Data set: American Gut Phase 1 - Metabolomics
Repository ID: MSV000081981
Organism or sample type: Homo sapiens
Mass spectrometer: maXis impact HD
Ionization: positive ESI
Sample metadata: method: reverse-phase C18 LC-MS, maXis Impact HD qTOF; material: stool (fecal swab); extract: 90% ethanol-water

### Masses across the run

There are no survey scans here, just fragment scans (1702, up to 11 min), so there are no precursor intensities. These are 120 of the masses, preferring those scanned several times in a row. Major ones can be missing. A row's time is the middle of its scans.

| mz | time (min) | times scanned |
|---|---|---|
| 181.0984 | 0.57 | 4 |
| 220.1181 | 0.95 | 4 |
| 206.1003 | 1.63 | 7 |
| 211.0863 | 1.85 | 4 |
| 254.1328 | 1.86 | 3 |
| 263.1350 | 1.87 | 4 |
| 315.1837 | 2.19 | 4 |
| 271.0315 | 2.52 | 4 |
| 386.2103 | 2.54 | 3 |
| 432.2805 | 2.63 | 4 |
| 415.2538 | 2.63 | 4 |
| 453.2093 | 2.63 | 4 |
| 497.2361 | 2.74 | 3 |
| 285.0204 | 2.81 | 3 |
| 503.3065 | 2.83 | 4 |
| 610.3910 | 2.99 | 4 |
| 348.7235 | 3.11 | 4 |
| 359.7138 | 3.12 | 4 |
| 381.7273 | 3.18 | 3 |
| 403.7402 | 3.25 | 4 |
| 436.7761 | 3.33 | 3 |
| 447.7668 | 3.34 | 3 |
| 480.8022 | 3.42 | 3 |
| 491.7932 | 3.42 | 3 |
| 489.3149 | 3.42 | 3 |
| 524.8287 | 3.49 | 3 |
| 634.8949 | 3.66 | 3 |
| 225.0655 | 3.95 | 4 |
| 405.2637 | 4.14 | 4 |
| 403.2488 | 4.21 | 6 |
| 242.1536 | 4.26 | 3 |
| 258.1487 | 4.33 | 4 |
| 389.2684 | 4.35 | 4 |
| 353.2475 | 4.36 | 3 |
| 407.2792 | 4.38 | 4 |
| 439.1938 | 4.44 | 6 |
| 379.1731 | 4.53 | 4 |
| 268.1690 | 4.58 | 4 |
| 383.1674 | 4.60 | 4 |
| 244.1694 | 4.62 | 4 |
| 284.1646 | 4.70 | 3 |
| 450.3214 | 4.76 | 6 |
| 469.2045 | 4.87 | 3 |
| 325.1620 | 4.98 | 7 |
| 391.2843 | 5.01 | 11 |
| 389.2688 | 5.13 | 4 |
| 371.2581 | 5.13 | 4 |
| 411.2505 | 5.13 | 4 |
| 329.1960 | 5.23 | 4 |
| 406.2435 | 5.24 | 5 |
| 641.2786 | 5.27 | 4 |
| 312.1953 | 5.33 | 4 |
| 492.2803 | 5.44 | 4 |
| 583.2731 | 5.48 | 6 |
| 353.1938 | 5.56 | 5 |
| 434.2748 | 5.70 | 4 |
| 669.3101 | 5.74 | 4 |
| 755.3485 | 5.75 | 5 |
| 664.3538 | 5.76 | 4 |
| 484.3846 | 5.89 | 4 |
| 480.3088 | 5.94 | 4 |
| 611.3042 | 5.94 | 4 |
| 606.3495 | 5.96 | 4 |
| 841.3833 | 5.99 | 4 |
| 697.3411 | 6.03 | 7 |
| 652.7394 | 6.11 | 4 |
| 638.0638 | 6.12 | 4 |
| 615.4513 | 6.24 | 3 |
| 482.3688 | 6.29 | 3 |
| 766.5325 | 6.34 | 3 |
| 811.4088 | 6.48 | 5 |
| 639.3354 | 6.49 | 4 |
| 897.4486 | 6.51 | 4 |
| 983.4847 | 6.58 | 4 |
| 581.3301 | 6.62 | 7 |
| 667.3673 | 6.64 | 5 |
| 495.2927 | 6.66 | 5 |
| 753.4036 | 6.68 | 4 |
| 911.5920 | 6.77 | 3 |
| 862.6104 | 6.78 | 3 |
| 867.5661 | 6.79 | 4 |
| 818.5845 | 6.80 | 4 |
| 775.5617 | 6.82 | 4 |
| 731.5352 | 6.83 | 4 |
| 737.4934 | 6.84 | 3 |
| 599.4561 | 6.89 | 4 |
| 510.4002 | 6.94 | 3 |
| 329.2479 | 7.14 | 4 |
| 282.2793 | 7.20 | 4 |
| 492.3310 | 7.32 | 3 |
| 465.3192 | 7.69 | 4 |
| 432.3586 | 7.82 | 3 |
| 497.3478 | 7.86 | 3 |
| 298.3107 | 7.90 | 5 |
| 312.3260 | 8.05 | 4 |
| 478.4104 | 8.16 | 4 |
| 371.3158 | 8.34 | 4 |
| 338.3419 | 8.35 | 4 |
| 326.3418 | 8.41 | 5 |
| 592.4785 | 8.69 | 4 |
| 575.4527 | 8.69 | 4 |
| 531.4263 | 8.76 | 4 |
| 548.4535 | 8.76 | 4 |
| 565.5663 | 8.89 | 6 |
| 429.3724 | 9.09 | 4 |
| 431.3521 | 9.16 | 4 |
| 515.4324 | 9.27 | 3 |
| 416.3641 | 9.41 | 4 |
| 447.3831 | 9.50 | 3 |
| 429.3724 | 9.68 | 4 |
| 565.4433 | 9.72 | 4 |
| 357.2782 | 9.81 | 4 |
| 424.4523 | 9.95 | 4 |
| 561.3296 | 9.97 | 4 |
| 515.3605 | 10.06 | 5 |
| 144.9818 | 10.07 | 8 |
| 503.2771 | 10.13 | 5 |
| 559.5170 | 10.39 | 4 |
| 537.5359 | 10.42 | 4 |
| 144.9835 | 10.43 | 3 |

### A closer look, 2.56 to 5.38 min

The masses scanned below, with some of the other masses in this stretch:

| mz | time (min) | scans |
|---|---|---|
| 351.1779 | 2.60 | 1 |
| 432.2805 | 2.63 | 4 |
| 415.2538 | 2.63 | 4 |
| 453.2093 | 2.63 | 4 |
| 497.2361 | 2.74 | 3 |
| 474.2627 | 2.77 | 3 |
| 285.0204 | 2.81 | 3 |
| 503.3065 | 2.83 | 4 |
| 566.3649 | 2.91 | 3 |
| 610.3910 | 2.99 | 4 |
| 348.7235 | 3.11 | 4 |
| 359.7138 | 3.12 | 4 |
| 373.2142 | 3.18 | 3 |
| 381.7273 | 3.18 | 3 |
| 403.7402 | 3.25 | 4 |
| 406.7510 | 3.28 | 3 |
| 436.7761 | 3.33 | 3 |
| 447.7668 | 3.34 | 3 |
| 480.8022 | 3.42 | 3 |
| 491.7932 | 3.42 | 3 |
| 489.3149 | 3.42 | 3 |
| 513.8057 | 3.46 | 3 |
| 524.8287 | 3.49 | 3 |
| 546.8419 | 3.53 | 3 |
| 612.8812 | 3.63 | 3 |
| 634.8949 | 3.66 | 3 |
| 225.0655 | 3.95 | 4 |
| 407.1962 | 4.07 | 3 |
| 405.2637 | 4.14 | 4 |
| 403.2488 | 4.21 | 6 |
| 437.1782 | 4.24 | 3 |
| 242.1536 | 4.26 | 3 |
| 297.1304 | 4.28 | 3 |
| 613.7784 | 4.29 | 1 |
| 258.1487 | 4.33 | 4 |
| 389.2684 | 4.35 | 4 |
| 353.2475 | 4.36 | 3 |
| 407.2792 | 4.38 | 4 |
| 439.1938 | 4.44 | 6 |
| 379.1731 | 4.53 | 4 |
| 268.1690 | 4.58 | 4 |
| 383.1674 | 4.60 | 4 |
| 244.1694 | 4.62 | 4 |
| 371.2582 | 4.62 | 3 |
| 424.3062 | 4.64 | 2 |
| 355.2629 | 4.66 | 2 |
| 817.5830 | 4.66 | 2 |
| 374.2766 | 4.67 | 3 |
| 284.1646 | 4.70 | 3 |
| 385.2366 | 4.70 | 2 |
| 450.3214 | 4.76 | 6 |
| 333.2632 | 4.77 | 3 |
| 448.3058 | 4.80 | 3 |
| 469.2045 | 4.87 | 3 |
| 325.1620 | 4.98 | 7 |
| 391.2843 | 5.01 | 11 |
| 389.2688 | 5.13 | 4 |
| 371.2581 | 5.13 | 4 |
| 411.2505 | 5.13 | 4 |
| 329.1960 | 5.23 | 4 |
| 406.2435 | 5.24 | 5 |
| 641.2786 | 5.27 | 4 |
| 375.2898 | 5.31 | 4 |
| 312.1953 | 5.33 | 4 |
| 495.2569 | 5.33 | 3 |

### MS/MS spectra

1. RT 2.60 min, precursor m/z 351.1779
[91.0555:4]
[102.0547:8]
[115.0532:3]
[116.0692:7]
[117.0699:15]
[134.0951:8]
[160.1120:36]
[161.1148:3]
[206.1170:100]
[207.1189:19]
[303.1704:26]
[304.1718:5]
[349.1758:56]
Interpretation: Small ions: 160.1120 C11H14N+, 117.0699 C9H9+, 102.0547 C4H8NO2+.

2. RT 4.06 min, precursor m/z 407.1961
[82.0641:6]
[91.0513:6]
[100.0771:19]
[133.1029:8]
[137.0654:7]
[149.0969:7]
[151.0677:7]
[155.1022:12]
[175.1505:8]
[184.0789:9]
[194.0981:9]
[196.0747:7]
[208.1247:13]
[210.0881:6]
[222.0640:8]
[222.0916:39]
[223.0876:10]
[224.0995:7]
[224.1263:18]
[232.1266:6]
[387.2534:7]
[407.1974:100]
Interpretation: Tentatively Carvedilol, COc1ccccc1OCCNCC(O)COc1cccc2[nH]c3ccccc3c12 (C24H26N2O4, [M+H]+).

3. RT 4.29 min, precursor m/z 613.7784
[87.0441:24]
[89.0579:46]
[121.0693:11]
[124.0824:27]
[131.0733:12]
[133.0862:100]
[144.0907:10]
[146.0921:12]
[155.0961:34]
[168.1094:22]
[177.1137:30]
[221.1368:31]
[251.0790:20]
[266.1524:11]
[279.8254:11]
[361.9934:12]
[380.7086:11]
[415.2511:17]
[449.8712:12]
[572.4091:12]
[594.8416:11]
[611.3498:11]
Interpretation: Small ions: 146.0921 C5H12N3O2+, 87.0441 C4H7O2+.

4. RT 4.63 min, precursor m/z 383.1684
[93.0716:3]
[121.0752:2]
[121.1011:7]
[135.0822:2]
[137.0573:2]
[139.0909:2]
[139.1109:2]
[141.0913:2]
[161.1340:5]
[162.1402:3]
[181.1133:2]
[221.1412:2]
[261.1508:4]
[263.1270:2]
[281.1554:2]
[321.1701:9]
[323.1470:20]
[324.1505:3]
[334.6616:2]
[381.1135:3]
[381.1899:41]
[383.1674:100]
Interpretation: Tentative composition C17H28NaO8+. This scan alone may not settle the call.

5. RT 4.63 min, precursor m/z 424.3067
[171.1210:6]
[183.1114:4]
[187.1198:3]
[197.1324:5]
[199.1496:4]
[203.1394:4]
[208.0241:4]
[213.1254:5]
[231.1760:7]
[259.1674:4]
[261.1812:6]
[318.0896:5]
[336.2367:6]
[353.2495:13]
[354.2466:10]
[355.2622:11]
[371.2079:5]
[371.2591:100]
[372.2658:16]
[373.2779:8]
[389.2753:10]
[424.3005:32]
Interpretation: Tentative composition C24H42NO5+.

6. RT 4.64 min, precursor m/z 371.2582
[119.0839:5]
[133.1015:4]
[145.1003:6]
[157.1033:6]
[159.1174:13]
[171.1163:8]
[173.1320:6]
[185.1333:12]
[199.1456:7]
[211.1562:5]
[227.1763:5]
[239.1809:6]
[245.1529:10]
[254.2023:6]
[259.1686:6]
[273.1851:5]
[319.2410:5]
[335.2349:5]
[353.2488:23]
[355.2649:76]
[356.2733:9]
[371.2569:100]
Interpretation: Ion formula C24H35O3+; adduct and structure open. This scan alone may not settle the call.

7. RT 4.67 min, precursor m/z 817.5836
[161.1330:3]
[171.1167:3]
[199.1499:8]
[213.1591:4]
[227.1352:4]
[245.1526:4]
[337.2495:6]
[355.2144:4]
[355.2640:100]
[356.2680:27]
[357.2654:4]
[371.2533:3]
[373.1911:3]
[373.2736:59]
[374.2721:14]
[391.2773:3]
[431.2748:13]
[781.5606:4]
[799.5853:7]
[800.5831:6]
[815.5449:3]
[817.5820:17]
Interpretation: Ion formula C48H81O10+; adduct and structure open. This scan alone may not settle the call.

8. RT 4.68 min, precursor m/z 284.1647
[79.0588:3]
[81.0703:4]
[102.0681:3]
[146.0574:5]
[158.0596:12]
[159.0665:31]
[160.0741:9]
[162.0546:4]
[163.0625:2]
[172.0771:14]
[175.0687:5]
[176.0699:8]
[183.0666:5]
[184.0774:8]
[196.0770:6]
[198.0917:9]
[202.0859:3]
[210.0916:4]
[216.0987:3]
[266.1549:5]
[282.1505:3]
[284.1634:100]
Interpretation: C18H22NO2+; most likely C18H21NO2 as [M+H]+. No structure assigned. Estimated probability 0.88. Likely class: Quinolines and derivatives.
Candidates for C18H21NO2 [M+H]+, with the chance of each:
  2-(3-hydroxynona-4,6-dienyl)-1H-quinolin-4-one, CCC=CC=CC(O)CCc1cc(=O)c2ccccc2[nH]1, p=14%
  2-[(3Z,5Z,7S)-7-hydroxynona-3,5-dienyl]-1H-quinolin-4-one, CCC(O)C=CC=CCCc1cc(=O)c2ccccc2[nH]1, p=6%
  something else, p=80%
Peak formulas, by exact mass:
  284.1634 C18H22NO2+ (precursor)
  210.0916 C14H12NO+
  202.0859 C12H12NO2+
  198.0917 C13H12NO+
  183.0666 C12H9NO+•
  176.0699 C10H10NO2+
  162.0546 C9H8NO2+
  159.0665 C10H9NO+•
  158.0596 C10H8NO+
  81.0703 C6H9+

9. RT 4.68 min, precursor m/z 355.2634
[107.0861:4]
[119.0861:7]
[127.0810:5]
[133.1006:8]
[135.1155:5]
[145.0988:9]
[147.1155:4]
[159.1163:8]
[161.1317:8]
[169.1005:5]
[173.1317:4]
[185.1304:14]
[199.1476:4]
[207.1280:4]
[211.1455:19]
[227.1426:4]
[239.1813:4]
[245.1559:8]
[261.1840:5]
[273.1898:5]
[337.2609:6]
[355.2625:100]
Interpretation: Ion formula C24H35O2+; adduct and structure open.

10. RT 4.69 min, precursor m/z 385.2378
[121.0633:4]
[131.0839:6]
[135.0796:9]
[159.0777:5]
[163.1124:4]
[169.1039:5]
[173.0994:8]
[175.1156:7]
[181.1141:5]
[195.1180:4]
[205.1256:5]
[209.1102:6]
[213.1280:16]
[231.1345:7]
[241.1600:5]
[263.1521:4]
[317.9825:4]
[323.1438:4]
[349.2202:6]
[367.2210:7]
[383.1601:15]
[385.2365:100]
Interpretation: Ion formula C24H33O4+; adduct and structure open. This scan alone may not settle the call.

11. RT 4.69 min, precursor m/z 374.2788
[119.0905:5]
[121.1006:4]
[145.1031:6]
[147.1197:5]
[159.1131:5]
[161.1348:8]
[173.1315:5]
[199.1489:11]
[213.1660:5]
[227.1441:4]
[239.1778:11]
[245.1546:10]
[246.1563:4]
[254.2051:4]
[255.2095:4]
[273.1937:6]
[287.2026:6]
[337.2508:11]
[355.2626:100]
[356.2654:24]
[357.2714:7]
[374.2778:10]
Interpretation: Tentative composition C24H37O3+. The selected precursor is its M+1 isotope peak. Estimated probability 0.73.

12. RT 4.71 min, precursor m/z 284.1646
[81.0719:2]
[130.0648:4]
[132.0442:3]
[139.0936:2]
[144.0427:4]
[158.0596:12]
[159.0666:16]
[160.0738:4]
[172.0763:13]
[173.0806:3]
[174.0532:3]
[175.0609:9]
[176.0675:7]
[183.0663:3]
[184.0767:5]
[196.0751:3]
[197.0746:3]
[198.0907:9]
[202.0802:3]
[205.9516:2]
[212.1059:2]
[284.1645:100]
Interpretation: Small ions: 130.0648 C9H8N+.

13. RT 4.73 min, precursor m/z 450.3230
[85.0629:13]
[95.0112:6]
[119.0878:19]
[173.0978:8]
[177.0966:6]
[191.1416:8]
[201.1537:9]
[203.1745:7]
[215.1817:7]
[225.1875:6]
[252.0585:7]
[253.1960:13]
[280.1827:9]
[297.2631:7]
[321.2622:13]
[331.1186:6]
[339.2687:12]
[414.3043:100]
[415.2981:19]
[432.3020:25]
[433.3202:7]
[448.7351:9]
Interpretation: Tentative composition C26H44NO5+.

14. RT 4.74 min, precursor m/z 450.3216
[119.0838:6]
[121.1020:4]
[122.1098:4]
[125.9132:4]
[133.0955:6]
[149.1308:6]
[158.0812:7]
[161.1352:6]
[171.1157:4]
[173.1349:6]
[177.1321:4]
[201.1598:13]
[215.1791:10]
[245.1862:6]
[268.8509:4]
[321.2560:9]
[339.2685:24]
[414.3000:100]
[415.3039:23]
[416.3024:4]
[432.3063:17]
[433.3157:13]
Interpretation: Tentatively glycodeoxycholic acid, CC(CCC(=O)NCC(=O)O)C1CCC2C3CCC4CC(O)CCC4(C)C3CC(O)C12C (C26H43NO5, [M+H]+). Estimated probability 0.54. Likely class: Steroids and steroid derivatives. This scan alone may not settle the call.
Candidates for C26H43NO5 [M+H]+, with the chance of each:
  glycodeoxycholic acid, CC(CCC(=O)NCC(=O)O)C1CCC2C3CCC4CC(O)CCC4(C)C3CC(O)C12C, p=54%
  Glycohyodeoxycholic acid, CC(CCC(=O)NCC(=O)O)C1CCC2C3CC(O)C4CC(O)CCC4(C)C3CCC12C, p=3%
  something else, p=43%
Peak formulas, by exact mass:
  433.3157 C26H43NO4+•
  414.3000 C26H40NO3+
  339.2685 C24H35O+
  321.2560 C24H33+
  215.1791 C16H23+
  171.1157 C13H15+
  158.0812 C7H12NO3+

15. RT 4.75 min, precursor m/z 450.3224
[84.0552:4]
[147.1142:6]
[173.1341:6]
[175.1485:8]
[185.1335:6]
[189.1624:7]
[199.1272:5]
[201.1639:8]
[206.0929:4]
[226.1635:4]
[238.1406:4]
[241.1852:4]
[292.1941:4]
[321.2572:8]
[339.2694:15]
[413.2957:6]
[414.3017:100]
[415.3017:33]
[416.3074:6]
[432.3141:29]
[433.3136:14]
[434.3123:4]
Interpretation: Ion formula C26H44NO5+; adduct and structure open. This scan alone may not settle the call.

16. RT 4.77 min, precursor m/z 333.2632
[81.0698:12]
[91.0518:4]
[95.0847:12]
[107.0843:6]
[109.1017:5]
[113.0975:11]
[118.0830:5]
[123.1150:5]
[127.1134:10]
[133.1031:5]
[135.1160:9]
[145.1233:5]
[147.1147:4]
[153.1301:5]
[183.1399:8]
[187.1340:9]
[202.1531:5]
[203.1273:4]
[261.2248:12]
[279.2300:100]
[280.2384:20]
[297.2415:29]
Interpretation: C18H37O5+; most likely C18H36O5 as [M+H]+. No structure assigned. This scan alone may not settle the call. Estimated probability 0.72.
Peak formulas, by exact mass:
  297.2415 C18H33O3+
  279.2300 C18H31O2+
  203.1273 C10H19O4+
  135.1160 C10H15+
  109.1017 C8H13+
  107.0843 C8H11+
  95.0847 C7H11+
  81.0698 C6H9+

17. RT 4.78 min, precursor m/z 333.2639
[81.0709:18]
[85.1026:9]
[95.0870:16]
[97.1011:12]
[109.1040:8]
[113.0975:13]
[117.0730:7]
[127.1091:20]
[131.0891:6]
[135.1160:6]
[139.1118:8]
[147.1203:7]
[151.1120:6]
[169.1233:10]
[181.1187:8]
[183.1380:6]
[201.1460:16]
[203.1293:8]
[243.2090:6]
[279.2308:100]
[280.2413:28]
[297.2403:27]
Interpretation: C18H37O5+; most likely C18H36O5 as [M+H]+. No structure assigned. This scan alone may not settle the call. Estimated probability 0.72.
Peak formulas, by exact mass:
  297.2403 C18H33O3+
  279.2308 C18H31O2+
  243.2090 C18H27+
  183.1380 C11H19O2+
  151.1120 C10H15O+
  139.1118 C9H15O+
  135.1160 C10H15+
  97.1011 C7H13+

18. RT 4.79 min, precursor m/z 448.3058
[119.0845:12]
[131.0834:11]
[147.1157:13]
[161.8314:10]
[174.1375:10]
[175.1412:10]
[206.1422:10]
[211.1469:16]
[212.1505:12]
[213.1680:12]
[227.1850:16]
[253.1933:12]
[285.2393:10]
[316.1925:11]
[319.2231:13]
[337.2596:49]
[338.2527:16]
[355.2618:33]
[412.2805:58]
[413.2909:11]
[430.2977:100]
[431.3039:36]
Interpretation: Ion formula C26H42NO5+; adduct and structure open.

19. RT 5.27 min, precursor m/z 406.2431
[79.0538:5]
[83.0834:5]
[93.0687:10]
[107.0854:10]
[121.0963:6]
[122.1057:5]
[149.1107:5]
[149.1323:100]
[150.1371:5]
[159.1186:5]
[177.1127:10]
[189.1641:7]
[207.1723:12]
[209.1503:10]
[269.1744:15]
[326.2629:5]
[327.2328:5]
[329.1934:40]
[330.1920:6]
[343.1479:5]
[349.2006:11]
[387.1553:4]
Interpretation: Tentative composition C19H36NO8+. This scan alone may not settle the call. Estimated probability 0.83.
Peak formulas, by exact mass:
  269.1744 C15H25O4+
  189.1641 C14H21+
  149.1323 C11H17+
  107.0854 C8H11+
  93.0687 C7H9+
  79.0538 C6H7+

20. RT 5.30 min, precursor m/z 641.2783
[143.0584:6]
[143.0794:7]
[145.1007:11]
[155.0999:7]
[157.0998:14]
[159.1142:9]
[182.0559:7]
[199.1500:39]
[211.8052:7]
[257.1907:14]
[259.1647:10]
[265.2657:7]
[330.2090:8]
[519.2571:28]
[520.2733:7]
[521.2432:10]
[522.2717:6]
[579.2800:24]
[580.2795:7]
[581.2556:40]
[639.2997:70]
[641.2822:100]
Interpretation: Neutral losses: C2H4O2 to 581.2556. Small ions: 145.1007 C11H13+.

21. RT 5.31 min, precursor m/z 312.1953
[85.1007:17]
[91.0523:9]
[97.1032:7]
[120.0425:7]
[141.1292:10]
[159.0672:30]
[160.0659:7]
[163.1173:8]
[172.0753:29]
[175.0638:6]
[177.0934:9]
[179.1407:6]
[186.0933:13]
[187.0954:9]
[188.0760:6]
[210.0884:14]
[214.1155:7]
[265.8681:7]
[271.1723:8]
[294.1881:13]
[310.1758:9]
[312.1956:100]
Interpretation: C20H26NO2+; most likely C20H25NO2 as [M+H]+. No structure assigned.

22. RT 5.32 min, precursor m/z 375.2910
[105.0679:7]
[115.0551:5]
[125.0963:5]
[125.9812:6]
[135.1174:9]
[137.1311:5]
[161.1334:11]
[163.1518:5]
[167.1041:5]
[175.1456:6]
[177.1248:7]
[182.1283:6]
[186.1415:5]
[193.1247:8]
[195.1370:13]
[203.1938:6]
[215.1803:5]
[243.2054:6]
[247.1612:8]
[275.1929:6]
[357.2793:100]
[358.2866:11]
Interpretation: Ion formula C24H39O3+; adduct and structure open. This scan alone may not settle the call.

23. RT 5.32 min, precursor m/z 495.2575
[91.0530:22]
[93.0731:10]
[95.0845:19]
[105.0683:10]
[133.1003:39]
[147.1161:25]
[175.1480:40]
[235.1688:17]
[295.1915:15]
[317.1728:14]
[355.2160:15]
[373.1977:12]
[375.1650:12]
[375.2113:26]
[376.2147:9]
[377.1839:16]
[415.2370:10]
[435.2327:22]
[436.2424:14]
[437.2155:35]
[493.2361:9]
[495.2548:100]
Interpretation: Tentative composition C24H40NaO9+. This scan alone may not settle the call.

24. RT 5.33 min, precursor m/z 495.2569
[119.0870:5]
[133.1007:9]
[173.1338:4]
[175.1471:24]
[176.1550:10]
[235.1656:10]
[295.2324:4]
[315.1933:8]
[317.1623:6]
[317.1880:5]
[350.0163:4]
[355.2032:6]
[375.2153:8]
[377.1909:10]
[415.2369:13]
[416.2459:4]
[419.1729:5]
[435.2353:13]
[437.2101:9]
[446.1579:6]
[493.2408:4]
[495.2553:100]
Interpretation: Tentative composition C24H40NaO9+. This scan alone may not settle the call.

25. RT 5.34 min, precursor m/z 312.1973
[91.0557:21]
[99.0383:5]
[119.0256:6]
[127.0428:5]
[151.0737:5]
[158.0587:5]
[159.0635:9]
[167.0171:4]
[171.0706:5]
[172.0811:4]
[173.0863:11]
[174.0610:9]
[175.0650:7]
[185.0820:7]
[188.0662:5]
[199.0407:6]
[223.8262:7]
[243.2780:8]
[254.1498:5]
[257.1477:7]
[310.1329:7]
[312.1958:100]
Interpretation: Tentative composition C20H26NO2+. This scan alone may not settle the call.

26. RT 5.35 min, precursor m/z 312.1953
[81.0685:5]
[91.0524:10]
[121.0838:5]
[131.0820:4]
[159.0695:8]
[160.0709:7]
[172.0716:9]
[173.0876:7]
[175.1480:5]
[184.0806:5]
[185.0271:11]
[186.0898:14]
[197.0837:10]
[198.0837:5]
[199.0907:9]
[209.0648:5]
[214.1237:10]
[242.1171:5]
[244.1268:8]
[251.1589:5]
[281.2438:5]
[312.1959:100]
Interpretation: Tentative composition C20H26NO2+.

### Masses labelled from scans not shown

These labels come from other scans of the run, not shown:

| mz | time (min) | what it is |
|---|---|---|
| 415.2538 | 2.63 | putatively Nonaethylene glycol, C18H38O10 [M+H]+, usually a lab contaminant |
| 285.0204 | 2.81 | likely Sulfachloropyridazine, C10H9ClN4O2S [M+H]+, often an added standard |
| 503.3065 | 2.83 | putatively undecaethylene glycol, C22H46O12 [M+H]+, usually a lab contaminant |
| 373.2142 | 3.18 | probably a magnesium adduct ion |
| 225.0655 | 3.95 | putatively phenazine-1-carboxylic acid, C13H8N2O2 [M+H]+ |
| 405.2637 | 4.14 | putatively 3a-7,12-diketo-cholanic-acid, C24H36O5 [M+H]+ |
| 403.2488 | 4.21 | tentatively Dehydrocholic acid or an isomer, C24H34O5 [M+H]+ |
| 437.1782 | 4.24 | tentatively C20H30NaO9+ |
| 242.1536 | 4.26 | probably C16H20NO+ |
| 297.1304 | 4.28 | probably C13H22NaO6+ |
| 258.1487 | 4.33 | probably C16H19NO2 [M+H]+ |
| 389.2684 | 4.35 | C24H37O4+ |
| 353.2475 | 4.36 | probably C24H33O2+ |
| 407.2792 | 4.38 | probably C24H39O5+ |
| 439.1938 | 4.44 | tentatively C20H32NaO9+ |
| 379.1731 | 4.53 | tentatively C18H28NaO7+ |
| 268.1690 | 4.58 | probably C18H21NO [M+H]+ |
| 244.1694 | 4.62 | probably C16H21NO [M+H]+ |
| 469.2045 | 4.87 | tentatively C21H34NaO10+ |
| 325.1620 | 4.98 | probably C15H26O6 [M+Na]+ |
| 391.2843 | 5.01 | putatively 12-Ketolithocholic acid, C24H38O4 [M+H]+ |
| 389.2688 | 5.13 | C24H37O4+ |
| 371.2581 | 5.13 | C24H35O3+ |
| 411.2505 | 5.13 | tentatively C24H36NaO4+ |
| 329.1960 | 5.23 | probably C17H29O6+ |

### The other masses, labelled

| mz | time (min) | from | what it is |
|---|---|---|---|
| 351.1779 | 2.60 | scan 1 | unknown |
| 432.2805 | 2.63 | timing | probably [M+NH4]+ of the molecule that gives 415.2538 (putatively Nonaethylene glycol), usually a lab contaminant |
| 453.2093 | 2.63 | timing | probably [M+K]+ of the molecule that gives 415.2538 (putatively Nonaethylene glycol), usually a lab contaminant |
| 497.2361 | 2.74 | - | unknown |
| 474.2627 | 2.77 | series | likely a PEG-type polymer or detergent, in a series with steps of C2H4O |
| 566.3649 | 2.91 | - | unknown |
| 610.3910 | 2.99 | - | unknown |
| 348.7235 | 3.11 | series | likely a PEG-type polymer or detergent, in a series with steps of C2H4O |
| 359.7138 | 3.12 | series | likely a PEG-type polymer or detergent, in a series with steps of C2H4O |
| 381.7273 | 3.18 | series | likely a PEG-type polymer or detergent, in a series with steps of C2H4O |
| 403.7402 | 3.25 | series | likely a PEG-type polymer or detergent, in a series with steps of C2H4O |
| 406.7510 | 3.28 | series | likely a PEG-type polymer or detergent, in a series with steps of C2H4O |
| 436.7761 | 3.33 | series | likely a PEG-type polymer or detergent, in a series with steps of C2H4O |
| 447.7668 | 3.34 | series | likely a PEG-type polymer or detergent, in a series with steps of C2H4O |
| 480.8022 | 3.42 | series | likely a PEG-type polymer or detergent, in a series with steps of C2H4O |
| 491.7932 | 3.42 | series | likely a PEG-type polymer or detergent, in a series with steps of C2H4O |
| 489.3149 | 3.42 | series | likely a PEG-type polymer or detergent, in a series with steps of C2H4O |
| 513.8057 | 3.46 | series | likely a PEG-type polymer or detergent, in a series with steps of C2H4O |
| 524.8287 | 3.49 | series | likely a PEG-type polymer or detergent, in a series with steps of C2H4O |
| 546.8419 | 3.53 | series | likely a PEG-type polymer or detergent, in a series with steps of C2H4O |
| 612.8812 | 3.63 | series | likely a PEG-type polymer or detergent, in a series with steps of C2H4O |
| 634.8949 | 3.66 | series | likely a PEG-type polymer or detergent, in a series with steps of C2H4O |
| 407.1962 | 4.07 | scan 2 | tentatively Carvedilol, C24H26N2O4 [M+H]+ |
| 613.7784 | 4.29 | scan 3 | unknown |
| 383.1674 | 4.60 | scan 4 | tentatively C17H28NaO8+ |
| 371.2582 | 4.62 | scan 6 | probably C24H35O3+ |
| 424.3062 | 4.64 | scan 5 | tentatively C24H42NO5+ |
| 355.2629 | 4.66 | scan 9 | probably C24H35O2+ |
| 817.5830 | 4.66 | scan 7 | probably C48H81O10+ |
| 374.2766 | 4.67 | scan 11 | perhaps an isotope peak of C24H37O3+ |
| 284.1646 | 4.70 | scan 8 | probably C18H21NO2 [M+H]+ |
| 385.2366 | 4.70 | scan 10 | probably C24H33O4+ |
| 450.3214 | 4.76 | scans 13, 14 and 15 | tentatively glycodeoxycholic acid, C26H43NO5 [M+H]+ |
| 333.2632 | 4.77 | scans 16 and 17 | probably C18H36O5 [M+H]+ |
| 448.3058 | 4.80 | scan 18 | probably C26H42NO5+ |
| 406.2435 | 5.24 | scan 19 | tentatively C19H36NO8+ |
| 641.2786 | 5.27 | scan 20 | unknown |
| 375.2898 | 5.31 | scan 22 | probably C24H39O3+ |
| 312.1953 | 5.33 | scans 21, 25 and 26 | probably C20H25NO2 [M+H]+ |
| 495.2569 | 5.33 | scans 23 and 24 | tentatively C24H40NaO9+ |

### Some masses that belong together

- At 2.63 min, 3 masses probably come from one molecule, putatively Nonaethylene glycol (C18H38O10), usually a lab contaminant: 415.2538 [M+H]+, 432.2805 [M+NH4]+ and 453.2093 [M+K]+.